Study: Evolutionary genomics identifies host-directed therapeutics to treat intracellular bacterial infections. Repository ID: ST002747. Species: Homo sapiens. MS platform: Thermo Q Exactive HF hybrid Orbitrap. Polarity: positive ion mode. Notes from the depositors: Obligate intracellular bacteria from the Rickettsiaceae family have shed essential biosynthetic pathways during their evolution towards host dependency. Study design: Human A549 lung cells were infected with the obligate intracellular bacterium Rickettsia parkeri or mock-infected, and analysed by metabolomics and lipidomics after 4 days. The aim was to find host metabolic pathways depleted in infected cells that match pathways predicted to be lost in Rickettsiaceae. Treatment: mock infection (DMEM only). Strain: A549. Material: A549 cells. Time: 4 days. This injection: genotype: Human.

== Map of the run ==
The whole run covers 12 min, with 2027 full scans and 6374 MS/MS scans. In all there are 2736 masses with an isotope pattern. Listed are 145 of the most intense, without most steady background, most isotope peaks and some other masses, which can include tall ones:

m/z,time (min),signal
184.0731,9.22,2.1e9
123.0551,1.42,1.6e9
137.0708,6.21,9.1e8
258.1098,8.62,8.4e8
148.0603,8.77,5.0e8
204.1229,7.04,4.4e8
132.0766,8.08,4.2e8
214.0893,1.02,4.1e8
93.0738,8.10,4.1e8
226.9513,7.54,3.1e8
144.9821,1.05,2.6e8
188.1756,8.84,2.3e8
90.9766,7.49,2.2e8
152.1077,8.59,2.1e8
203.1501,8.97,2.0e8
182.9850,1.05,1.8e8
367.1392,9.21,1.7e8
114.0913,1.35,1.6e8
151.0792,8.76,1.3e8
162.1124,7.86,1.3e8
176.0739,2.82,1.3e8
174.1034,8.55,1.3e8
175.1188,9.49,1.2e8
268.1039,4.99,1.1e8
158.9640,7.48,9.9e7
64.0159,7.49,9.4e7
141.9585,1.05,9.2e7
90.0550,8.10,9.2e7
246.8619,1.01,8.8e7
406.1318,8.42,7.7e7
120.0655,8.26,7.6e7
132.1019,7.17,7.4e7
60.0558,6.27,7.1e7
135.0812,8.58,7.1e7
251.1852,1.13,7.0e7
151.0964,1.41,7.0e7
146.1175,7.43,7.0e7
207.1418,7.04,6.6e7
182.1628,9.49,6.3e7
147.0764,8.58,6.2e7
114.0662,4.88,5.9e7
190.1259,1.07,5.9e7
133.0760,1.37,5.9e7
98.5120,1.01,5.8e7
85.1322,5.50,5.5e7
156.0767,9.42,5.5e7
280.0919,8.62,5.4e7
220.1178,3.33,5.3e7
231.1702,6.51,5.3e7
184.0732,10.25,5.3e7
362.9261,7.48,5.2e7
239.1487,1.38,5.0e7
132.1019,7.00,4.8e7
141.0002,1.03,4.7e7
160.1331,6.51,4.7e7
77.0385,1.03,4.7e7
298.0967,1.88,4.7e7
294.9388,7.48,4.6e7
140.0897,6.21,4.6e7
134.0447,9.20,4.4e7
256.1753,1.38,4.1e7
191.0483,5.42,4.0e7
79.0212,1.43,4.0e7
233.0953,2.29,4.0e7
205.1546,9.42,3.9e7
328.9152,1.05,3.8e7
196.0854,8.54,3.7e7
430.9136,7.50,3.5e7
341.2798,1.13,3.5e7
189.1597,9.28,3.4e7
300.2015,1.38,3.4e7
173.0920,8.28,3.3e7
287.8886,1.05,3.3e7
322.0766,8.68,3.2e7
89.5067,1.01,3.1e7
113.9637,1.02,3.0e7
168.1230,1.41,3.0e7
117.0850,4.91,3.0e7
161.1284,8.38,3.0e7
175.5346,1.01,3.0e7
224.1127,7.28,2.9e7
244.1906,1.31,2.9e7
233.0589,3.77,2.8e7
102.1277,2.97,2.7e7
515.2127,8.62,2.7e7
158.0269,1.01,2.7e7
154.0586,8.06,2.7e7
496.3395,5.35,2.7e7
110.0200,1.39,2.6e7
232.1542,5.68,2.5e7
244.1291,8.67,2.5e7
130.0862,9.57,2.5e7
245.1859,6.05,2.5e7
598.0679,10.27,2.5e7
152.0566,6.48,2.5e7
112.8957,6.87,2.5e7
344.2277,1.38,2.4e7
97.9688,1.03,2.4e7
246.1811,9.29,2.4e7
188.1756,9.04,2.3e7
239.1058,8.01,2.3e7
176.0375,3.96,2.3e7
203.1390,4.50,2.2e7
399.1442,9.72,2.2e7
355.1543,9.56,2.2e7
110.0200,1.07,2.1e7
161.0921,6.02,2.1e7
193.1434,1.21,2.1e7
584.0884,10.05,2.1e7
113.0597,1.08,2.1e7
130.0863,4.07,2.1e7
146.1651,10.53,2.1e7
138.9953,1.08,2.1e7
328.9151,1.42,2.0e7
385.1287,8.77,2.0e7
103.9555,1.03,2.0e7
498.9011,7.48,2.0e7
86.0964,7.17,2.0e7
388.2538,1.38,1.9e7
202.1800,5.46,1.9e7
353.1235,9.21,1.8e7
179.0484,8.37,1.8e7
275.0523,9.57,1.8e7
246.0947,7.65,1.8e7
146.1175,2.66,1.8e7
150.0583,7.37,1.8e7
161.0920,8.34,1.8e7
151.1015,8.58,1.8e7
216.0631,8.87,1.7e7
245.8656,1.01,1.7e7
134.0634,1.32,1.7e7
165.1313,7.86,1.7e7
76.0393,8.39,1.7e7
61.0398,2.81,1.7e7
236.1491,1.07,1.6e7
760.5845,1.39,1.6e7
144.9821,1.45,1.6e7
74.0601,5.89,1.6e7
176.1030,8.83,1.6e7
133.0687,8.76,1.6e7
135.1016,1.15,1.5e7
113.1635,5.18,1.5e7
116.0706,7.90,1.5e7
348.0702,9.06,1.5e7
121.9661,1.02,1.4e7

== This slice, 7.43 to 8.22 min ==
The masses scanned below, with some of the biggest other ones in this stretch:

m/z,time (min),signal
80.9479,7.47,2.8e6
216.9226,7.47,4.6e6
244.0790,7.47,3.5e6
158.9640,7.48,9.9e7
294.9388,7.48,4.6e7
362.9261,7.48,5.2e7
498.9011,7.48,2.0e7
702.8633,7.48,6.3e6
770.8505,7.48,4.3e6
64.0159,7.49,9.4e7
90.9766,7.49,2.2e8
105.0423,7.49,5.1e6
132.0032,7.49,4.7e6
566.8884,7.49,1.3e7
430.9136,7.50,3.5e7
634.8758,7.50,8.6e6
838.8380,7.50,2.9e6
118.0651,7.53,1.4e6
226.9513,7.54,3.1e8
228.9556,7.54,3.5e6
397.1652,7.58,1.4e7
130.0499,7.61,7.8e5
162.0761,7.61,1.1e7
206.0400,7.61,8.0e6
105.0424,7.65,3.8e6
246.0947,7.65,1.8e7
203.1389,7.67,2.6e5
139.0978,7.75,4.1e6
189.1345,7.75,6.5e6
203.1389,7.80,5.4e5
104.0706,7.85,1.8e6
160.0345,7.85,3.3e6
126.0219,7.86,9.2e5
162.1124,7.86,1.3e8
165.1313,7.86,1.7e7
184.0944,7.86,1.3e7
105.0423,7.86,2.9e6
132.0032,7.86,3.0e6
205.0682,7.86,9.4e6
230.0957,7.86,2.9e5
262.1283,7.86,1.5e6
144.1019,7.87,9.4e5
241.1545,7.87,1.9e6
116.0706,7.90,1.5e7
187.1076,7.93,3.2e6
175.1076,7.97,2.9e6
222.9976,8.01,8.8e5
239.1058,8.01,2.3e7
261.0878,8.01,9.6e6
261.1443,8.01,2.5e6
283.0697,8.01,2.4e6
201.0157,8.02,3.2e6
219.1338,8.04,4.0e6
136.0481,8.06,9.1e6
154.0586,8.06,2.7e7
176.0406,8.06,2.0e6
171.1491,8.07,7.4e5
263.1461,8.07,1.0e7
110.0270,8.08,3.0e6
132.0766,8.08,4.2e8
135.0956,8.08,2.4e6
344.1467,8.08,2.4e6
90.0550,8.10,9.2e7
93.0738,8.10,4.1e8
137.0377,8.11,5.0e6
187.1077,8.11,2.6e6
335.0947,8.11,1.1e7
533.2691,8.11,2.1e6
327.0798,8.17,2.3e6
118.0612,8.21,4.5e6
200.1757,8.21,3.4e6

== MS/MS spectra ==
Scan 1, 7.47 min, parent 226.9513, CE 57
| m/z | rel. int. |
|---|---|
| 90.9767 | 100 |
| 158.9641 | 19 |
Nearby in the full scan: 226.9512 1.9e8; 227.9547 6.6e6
Reads as salt cluster ion.

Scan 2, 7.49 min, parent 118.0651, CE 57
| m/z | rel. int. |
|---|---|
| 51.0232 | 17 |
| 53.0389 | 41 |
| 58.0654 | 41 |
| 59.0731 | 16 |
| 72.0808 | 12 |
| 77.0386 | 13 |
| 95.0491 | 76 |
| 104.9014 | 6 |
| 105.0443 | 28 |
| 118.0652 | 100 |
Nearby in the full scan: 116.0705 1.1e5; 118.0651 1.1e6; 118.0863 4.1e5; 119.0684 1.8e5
The ion is C8H8N+.

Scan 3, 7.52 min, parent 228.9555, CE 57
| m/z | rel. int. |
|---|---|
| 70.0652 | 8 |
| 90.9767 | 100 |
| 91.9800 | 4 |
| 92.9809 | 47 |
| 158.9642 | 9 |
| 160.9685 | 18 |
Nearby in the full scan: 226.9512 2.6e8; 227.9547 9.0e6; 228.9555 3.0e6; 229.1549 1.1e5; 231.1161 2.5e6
Reads as inorganic or metal-containing ion.

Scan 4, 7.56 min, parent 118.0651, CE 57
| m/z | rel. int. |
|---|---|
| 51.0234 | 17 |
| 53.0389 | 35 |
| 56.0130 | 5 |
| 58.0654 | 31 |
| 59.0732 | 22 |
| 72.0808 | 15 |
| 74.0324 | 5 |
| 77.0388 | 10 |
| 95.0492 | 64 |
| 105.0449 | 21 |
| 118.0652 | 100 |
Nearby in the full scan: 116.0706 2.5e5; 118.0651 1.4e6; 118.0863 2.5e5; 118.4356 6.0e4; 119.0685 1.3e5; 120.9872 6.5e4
The ion is C8H8N+.

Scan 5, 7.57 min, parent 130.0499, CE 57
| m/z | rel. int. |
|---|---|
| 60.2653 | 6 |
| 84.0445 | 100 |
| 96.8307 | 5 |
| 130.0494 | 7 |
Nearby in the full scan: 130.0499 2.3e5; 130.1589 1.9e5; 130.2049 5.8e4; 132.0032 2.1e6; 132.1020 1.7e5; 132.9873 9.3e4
C5H8NO3+; most likely C5H7NO3 as [M+H]+. No structure assigned. This scan alone may not settle the call. The spectrum may be mixed.
Annotated peaks:
130.0494 precursor
84.0445 C4H6NO+ (CH2O2 lost)
Candidates for C5H7NO3 [M+H]+, with the chance of each:
0.25 Pyroglutamic acid, O=C1CCC(C(=O)O)N1
0.75 none of these

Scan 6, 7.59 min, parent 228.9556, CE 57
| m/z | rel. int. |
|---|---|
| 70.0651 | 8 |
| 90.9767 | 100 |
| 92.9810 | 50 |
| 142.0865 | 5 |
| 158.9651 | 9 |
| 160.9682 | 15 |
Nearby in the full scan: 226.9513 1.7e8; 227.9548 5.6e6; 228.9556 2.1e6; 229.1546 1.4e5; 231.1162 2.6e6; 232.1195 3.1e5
Reads as inorganic or metal-containing ion.

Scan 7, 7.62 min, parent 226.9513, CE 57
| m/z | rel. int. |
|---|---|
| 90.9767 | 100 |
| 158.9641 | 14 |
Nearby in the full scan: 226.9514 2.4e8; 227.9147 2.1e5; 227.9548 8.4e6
Reads as salt cluster ion.

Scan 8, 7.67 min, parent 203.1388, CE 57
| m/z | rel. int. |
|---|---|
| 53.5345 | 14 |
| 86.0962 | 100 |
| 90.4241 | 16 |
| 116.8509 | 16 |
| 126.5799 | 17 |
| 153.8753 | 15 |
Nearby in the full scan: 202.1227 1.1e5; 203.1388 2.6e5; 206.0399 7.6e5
C9H19N2O3+; most likely C9H18N2O3 as [M+H]+. No structure assigned. Class: Carboxylic acids and derivatives.
Annotated peaks:
86.0962 C5H12N+
Candidates for C9H18N2O3 [M+H]+, with the chance of each:
0.35 Leu-ala, CC(C)CC(N)C(=O)NC(C)C(=O)O
0.05 Ala-Leu, CC(C)CC(NC(=O)C(C)N)C(=O)O
0.04 Ala-Ile, CCC(C)C(NC(=O)C(C)N)C(=O)O
0.56 none of these

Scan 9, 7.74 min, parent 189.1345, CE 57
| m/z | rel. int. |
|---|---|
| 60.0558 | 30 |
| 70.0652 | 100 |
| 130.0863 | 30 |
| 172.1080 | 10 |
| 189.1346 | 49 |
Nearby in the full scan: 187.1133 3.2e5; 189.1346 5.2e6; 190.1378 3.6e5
Formula C7H16N4O2, ion [M+H]+. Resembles Arginine methyl ester (COC(=O)C(N)CCCN=C(N)N) but not peak for peak; possibly an isomer.
Annotated peaks:
189.1346 precursor
172.1080 C7H14N3O2+ (NH3 lost)
130.0863 C6H12NO2+ (CH5N3 lost)
70.0652 C4H8N+

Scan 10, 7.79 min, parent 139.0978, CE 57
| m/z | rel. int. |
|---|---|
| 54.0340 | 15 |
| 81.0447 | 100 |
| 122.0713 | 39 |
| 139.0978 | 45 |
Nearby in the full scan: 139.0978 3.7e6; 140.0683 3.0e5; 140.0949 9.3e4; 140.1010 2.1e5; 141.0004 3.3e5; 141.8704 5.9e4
The ion is C6H11N4+. Class: Diazines.
Annotated peaks:
139.0978 precursor
122.0713 C6H8N3+ (NH3 lost)
81.0447 C4H5N2+ (C2H6N2 lost)
54.0340 C3H4N+ (C3H7N3 lost)

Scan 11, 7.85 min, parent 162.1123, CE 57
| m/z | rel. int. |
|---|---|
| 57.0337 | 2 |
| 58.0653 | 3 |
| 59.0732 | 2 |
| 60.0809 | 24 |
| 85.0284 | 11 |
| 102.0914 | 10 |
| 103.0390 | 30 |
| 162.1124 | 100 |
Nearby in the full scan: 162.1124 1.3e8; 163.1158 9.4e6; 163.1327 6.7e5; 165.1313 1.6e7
The ion is C7H16NO3+. Class: Organonitrogen compounds.
Annotated peaks:
162.1124 precursor
103.0390 C4H7O3+ (C3H9N lost)
102.0914 C5H12NO+ (C2H4O2 lost)
85.0284 C4H5O2+
60.0809 C3H10N+
58.0653 C3H8N+
57.0337 C3H5O+

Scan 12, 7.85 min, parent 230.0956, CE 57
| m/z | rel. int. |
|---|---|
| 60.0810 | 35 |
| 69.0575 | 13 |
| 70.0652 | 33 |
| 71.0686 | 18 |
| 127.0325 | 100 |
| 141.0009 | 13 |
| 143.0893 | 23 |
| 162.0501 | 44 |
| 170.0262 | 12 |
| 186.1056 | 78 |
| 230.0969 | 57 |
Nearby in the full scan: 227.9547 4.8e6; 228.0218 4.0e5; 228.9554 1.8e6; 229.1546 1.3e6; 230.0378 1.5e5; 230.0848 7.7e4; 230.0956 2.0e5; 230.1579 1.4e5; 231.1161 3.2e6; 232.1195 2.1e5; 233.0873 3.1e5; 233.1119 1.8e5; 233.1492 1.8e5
The ion is C9H16N3O2S+. Class: Carboxylic acids and derivatives.
Annotated peaks:
230.0969 precursor
186.1056 C8H16N3S+ (CO2 lost)
170.0262 C7H8NO2S+ (C2H8N2 lost)
143.0893 C8H15S+ (CHN3O2 lost)
141.0009 C6H5O2S+ (C3H11N3 lost)
127.0325 C5H7N2S+
70.0652 C4H8N+
60.0810 C3H10N+

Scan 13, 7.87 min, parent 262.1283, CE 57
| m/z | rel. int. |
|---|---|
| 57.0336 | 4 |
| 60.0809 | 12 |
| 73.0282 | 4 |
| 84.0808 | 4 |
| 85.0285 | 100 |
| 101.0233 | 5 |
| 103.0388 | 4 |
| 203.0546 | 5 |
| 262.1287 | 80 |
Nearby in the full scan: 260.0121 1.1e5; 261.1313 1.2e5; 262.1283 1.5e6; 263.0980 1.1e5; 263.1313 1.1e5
C11H19NO6, seen as [M+H]+: CAR 4:1;O2. Class: acylcarnitine.
Annotated peaks:
262.1287 precursor
203.0546 C8H11O6+ (C3H9N lost)
103.0388 C4H7O3+
101.0233 C4H5O3+
85.0285 C4H5O2+
73.0282 C3H5O2+
60.0809 C3H10N+
57.0336 C3H5O+

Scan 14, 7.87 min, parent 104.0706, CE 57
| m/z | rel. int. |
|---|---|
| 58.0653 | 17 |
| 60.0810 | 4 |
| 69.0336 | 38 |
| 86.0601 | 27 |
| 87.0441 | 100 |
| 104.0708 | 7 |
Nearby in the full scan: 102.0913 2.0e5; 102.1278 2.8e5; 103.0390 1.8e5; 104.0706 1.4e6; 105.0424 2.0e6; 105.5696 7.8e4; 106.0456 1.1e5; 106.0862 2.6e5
The ion is C4H10NO2+.
Annotated peaks:
104.0708 precursor
87.0441 C4H7O2+ (NH3 lost)
86.0601 C4H8NO+ (H2O lost)
69.0336 C4H5O+ (H2O + NH3 lost)
60.0810 C3H10N+ (CO2 lost)
58.0653 C3H8N+ (CH2O2 lost)

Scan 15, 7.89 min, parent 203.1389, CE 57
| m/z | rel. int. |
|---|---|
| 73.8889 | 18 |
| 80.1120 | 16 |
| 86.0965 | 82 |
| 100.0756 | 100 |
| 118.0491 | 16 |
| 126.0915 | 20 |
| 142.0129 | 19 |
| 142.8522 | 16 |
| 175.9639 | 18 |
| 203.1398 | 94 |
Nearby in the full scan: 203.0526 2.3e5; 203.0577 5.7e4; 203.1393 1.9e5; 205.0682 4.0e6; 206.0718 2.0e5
The ion is C9H19N2O3+.
Annotated peaks:
203.1398 precursor
126.0915 C7H12NO+ (C2H7NO2 lost)
118.0491 C4H8NO3+ (C5H11N lost)
100.0756 C5H10NO+
86.0965 C5H12N+

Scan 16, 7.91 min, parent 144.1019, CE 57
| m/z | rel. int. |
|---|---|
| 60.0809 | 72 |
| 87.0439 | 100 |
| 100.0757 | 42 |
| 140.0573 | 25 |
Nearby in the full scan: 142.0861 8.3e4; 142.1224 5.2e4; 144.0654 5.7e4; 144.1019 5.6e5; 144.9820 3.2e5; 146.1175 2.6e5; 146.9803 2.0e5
The ion is C7H14NO2+.
Annotated peaks:
100.0757 C5H10NO+ (C2H4O lost)
87.0439 C4H7O2+ (C3H7N lost)
60.0809 C3H10N+ (C4H4O2 lost)

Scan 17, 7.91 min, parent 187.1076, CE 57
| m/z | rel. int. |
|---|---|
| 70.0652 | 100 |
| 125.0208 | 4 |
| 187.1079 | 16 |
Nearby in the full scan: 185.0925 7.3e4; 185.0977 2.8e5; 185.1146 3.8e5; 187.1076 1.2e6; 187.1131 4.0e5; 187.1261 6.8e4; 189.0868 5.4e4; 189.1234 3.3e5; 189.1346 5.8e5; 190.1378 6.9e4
The ion is C8H15N2O3+. Class: Carboxylic acids and derivatives.
Annotated peaks:
187.1079 precursor
70.0652 C4H8N+

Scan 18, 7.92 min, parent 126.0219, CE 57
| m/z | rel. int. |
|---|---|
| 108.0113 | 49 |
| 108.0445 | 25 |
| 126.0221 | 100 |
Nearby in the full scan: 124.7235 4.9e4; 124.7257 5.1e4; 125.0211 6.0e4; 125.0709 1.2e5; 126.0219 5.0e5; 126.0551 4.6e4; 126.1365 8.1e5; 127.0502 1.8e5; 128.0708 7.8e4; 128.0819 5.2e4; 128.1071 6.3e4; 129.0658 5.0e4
Best structure, with high confidence: Taurine, NCCS(=O)(=O)O (C2H7NO3S, [M+H]+). Class: Organic sulfonic acids and derivatives.
Annotated peaks:
126.0221 precursor
108.0113 C2H6NO2S+ (H2O lost)
Candidates for C2H7NO3S [M+H]+, with the chance of each:
0.95 Taurine, NCCS(=O)(=O)O
0.05 none of these

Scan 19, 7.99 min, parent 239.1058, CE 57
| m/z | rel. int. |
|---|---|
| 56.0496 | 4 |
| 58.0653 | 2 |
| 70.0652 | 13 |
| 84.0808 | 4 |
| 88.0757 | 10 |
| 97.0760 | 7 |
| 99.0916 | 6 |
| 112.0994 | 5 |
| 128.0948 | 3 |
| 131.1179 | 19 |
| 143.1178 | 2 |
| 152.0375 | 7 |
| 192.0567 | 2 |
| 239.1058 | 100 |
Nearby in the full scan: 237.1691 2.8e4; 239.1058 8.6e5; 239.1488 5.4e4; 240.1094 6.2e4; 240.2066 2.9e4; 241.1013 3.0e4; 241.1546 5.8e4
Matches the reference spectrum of 4-(2-Hydroxyethyl)-1-piperazineethanesulfonic acid. Formula C8H18N2O4S, ion [M+H]+, structure O=S(=O)([O-])CCN1CC[NH+](CCO)CC1. Class: Organoheterocyclic compounds / Diazinanes.
Annotated peaks:
239.1058 precursor
152.0375 C4H10NO3S+ (C4H9NO lost)
143.1178 C7H15N2O+ (CH4O3S lost)
131.1179 C6H15N2O+
99.0916 C5H11N2+
97.0760 C5H9N2+
88.0757 C4H10NO+
84.0808 C5H10N+
70.0652 C4H8N+
58.0653 C3H8N+

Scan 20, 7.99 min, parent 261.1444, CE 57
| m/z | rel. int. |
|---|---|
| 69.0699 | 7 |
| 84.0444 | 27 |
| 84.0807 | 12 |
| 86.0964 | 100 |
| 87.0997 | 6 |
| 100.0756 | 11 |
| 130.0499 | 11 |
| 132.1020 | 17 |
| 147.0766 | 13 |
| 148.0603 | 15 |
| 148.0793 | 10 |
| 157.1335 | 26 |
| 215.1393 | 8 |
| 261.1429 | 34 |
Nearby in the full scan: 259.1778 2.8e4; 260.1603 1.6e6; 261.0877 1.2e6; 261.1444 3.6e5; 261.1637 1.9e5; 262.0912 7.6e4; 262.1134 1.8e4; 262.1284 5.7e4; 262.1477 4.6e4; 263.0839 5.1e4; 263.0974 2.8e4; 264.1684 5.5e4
Level 3: C11H20N2O5 | [M+H]+ | Leu-Glu or isomer | CC(C)CC(N)C(=O)NC(CCC(=O)O)C(=O)O Could also be Isoleucylglutamate (CCC(C)C(N)C(=O)NC(CCC(=O)O)C(=O)O). (Organic acids and derivatives > Carboxylic acids and derivatives).
Annotated peaks:
261.1429 precursor
215.1393 C10H19N2O3+ (CH2O2 lost)
148.0603 C5H10NO4+
147.0766 C5H11N2O3+
130.0499 C5H8NO3+
100.0756 C5H10NO+
86.0964 C5H12N+
84.0807 C5H10N+
84.0444 C4H6NO+
69.0699 C5H9+

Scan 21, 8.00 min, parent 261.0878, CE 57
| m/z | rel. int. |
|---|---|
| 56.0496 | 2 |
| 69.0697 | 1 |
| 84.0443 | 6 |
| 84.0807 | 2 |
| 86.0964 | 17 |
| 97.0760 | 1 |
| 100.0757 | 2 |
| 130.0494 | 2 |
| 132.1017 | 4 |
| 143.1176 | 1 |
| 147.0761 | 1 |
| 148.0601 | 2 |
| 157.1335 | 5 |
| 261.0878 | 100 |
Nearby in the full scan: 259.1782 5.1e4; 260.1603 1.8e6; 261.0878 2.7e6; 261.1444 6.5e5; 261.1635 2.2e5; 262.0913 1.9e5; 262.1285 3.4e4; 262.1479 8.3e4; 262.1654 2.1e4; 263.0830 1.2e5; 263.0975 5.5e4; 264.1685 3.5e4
Comes out with scan 19, and together they fit one molecule, C8H18N2O4S, as [M+H]+ there and [M+Na]+ here. Best structure, with high confidence: 4-(2-Hydroxyethyl)-1-piperazineethanesulfonic acid, O=S(=O)(O)CCN1CCN(CCO)CC1 (C8H18N2O4S, [M+Na]+). Class: Diazinanes.
Annotated peaks:
261.0878 precursor
157.1335 C8H17N2O+
148.0601 C5H10NO4+
147.0761 C5H11N2O3+
143.1176 C7H15N2O+
132.1017 C6H14NO2+
130.0494 C5H8NO3+
100.0757 C5H10NO+
97.0760 C5H9N2+
86.0964 C5H12N+
84.0807 C5H10N+
84.0443 C4H6NO+
69.0697 C5H9+
56.0496 C3H6N+
Candidates for C8H18N2O4S [M+Na]+, with the chance of each:
0.93 4-(2-Hydroxyethyl)-1-piperazineethanesulfonic acid, O=S(=O)(O)CCN1CCN(CCO)CC1
0.07 none of these

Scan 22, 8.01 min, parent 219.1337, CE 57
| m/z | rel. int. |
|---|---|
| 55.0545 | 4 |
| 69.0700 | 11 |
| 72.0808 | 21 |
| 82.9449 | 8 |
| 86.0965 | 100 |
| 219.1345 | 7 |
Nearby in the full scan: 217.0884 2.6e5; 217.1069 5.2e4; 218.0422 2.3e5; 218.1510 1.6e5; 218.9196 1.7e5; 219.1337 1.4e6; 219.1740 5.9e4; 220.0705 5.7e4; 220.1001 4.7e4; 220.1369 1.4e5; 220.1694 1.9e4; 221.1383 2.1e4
C9H19N2O4+; most likely C9H18N2O4 as [M+H]+. No structure assigned. Class: Carboxylic acids and derivatives.
Annotated peaks:
219.1345 precursor
86.0965 C5H12N+
72.0808 C4H10N+
69.0700 C5H9+
55.0545 C4H7+
Candidates for C9H18N2O4 [M+H]+, with the chance of each:
0.26 isoleucylserine, CCC(C)C(N)C(=O)NC(CO)C(=O)O
0.06 Leu-Ser, CC(C)CC(N)C(=O)NC(CO)C(=O)O
0.68 none of these

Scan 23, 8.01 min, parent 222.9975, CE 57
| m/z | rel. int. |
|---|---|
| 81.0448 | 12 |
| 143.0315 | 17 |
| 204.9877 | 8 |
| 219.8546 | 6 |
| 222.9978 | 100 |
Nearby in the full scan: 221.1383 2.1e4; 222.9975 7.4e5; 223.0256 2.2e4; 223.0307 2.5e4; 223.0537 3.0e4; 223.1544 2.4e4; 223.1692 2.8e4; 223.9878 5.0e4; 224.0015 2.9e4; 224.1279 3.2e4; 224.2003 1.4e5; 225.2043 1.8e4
Tentatively Erythrose 4-phosphate, O=CC(O)C(O)COP(=O)(O)O (C4H9O7P, [M+Na]+).
Annotated peaks:
222.9978 precursor
204.9877 C4H7NaO6P+ (H2O lost)
143.0315 C4H8NaO4+ (HPO3 lost)
Candidates for C4H9O7P [M+Na]+, with the chance of each:
0.56 Erythrose 4-phosphate, O=CC(O)C(O)COP(=O)(O)O
0.44 none of these

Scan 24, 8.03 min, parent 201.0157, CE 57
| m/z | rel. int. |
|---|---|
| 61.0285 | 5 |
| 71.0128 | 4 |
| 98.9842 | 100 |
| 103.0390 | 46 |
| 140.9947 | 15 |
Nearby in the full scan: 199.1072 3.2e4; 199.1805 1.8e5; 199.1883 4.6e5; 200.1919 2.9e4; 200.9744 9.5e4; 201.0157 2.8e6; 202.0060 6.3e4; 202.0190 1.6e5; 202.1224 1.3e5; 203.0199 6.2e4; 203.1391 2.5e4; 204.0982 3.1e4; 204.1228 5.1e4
Comes out with scan 23, and the two masses fit one molecule, C4H9O7P, as [M+Na]+ there and [M+H]+ here. The ion is then C4H10O7P+.
Annotated peaks:
140.9947 C2H6O5P+ (C2H4O2 lost)
103.0390 C4H7O3+ (H3PO4 lost)
98.9842 H4O4P+
71.0128 C3H3O2+
61.0285 C2H5O2+
Candidates for C4H9O7P [M+H]+, with the chance of each:
0.20 COC(=O)C(O)COP(=O)(O)O (in silico)
0.08 Erythrose 4-phosphate, O=CC(O)C(O)COP(=O)(O)O
0.72 none of these

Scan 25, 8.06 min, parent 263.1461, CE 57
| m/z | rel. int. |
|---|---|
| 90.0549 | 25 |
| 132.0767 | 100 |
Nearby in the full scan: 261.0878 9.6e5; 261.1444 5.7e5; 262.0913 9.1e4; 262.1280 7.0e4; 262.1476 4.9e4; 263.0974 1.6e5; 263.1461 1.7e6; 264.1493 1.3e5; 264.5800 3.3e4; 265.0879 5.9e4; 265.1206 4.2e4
Likely Creatine, CN(CC(=O)O)C(=N)N (C4H9N3O2, [2M+H]+). Class: Carboxylic acids and derivatives. This ion alone may not settle the call.
Annotated peaks:
132.0767 C4H10N3O2+
90.0549 C3H8NO2+

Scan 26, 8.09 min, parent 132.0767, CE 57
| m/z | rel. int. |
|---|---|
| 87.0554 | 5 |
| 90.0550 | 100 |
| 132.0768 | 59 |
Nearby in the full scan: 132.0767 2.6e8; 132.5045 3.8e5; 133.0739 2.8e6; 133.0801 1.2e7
Elutes with scan 25, and the two masses fit one molecule, C4H9N3O2, as [2M+H]+ there and [M+H]+ here. The ion is then C4H10N3O2+.
Annotated peaks:
132.0768 precursor
90.0550 C3H8NO2+ (CH2N2 lost)
87.0554 C3H7N2O+ (CH3NO lost)

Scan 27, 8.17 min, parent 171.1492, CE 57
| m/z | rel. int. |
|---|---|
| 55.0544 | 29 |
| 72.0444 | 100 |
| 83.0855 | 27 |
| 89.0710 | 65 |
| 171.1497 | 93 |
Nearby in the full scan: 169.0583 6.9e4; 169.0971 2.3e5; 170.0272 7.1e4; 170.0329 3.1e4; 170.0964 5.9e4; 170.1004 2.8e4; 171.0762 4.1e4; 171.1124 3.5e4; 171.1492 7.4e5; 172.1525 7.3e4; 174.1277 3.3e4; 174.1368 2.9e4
C9H19N2O+; most likely C9H18N2O as [M+H]+. No structure assigned.
Annotated peaks:
171.1497 precursor
89.0710 C3H9N2O+ (C6H10 lost)
83.0855 C6H11+ (C3H8N2O lost)
72.0444 C3H6NO+ (C6H13N lost)
55.0544 C4H7+
Candidates for C9H18N2O [M+H]+, with the chance of each:
0.28 3-Cyclohexyl-1,1-dimethylurea, CN(C)C(=O)NC1CCCCC1
0.72 none of these

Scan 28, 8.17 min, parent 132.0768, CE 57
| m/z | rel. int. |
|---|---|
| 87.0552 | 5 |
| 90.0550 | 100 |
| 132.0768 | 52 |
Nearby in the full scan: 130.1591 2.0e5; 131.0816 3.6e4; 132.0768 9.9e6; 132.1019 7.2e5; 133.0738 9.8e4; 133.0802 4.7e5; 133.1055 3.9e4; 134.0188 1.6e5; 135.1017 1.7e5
Elutes with scan 25, and together they fit one molecule, C4H9N3O2, as [2M+H]+ there and [M+H]+ here. Likely Creatine, CN(CC(=O)O)C(=N)N (C4H9N3O2, [M+H]+). Class: Carboxylic acids and derivatives.
Annotated peaks:
132.0768 precursor
90.0550 C3H8NO2+ (CH2N2 lost)
87.0552 C3H7N2O+ (CH3NO lost)
Candidates for C4H9N3O2 [M+H]+, with the chance of each:
0.88 Creatine, CN(CC(=O)O)C(=N)N
0.12 none of these

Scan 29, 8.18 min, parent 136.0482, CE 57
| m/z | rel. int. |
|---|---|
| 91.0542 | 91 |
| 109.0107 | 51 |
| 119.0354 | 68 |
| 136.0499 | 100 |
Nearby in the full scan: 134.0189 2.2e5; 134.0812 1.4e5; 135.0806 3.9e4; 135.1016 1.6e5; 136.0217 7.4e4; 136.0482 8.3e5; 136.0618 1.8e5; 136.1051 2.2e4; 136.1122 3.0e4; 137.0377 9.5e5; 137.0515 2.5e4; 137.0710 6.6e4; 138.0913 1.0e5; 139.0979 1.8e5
The ion is C4H7N3NaO+. This ion alone may not settle the call.

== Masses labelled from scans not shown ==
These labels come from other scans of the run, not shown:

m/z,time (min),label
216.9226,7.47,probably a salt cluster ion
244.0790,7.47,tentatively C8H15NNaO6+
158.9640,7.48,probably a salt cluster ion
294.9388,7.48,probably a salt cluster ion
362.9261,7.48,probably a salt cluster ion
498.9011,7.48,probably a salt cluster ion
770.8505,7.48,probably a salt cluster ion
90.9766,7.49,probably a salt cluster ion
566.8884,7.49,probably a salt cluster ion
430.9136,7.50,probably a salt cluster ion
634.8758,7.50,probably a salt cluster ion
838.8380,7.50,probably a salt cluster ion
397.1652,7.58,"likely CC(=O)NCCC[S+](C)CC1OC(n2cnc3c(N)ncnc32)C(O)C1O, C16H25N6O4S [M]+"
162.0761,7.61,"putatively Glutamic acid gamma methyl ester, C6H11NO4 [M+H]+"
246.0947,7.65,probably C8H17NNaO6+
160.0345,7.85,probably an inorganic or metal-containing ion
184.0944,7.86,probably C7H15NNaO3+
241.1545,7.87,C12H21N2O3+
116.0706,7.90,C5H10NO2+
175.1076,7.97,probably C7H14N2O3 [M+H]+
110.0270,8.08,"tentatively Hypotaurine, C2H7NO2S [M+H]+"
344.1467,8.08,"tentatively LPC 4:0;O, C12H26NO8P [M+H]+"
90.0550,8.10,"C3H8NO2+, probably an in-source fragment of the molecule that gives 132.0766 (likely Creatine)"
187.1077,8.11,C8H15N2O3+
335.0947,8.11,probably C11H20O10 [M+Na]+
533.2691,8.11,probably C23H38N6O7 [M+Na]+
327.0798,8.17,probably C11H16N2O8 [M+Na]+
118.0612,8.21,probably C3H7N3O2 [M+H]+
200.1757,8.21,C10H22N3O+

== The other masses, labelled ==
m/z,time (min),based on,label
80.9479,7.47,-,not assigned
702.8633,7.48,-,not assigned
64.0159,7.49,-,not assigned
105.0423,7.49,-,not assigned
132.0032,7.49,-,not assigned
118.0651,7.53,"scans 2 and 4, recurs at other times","probably C8H8N+ (perhaps background, or a peak's tail)"
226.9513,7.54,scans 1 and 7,probably a salt cluster ion
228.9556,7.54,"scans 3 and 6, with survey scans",probably an isotope peak of 226.9513
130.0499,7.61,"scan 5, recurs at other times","probably C5H7NO3 [M+H]+ (the spectrum may be mixed) (perhaps background, or a peak's tail)"
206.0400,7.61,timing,probably [M+2Na-H]+ of the molecule that gives 162.0761 (putatively Glutamic acid gamma methyl ester)
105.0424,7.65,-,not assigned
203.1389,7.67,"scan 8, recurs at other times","probably C9H18N2O3 [M+H]+ (perhaps background, or a peak's tail)"
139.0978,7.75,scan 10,C6H11N4+
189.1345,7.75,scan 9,"tentatively Arginine methyl ester or an isomer, C7H16N4O2 [M+H]+"
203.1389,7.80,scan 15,C9H19N2O3+
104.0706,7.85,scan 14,C4H10NO2+
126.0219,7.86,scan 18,"Taurine, C2H7NO3S [M+H]+"
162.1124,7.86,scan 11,C7H16NO3+
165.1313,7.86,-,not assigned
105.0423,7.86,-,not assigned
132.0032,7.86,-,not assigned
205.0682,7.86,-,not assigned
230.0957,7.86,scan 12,C9H16N3O2S+
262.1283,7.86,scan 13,"putatively CAR 4:1;O2, C11H19NO6 [M+H]+"
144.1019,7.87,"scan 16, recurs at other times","C7H14NO2+ (perhaps background, or a peak's tail)"
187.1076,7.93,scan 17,C8H15N2O3+
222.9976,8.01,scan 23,"tentatively Erythrose 4-phosphate, C4H9O7P [M+Na]+"
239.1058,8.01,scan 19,"putatively 4-(2-Hydroxyethyl)-1-piperazineethanesulfonic acid, C8H18N2O4S [M+H]+, usually a lab contaminant"
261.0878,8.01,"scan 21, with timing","probably [M+Na]+ of the molecule that gives 239.1058 (C8H18N2O4S), usually a lab contaminant"
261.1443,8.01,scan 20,"tentatively Leu-Glu or an isomer, C11H20N2O5 [M+H]+"
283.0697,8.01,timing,"probably [M+2Na-H]+ of the molecule that gives 239.1058 (C8H18N2O4S), usually a lab contaminant"
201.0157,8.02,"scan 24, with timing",probably [M+H]+ of the molecule that gives 222.9976 (tentatively Erythrose 4-phosphate)
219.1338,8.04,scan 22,probably C9H18N2O4 [M+H]+
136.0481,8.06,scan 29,probably C4H7N3NaO+
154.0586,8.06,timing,probably [M+Na]+ of the molecule that gives 132.0766 (likely Creatine)
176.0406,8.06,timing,probably [M+2Na-H]+ of the molecule that gives 132.0766 (likely Creatine)
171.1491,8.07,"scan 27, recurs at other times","probably C9H18N2O [M+H]+ (perhaps background, or a peak's tail)"
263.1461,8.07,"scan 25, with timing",probably [2M+H]+ of the molecule that gives 132.0766 (likely Creatine)
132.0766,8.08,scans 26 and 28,"likely Creatine, C4H9N3O2 [M+H]+"
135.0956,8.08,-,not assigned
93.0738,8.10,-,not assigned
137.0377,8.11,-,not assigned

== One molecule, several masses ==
- At 7.61 min, 2 masses probably come from one molecule, putatively Glutamic acid gamma methyl ester (C6H11NO4): 162.0761 [M+H]+ and 206.0400 [M+2Na-H]+.
- At 8.01 min, 3 masses probably come from one molecule, putatively 4-(2-Hydroxyethyl)-1-piperazineethanesulfonic acid (C8H18N2O4S), usually a lab contaminant: 239.1058 [M+H]+, 261.0878 [M+Na]+ and 283.0697 [M+2Na-H]+.
- At 8.01 min, 2 masses probably come from one molecule, tentatively Erythrose 4-phosphate (C4H9O7P): 222.9976 [M+Na]+ and 201.0157 [M+H]+.
- At 8.08 min, 5 masses probably come from one molecule, likely Creatine (C4H9N3O2): 132.0766 [M+H]+, 154.0586 [M+Na]+, 176.0406 [M+2Na-H]+, 263.1461 [2M+H]+ and 90.0550 fragment.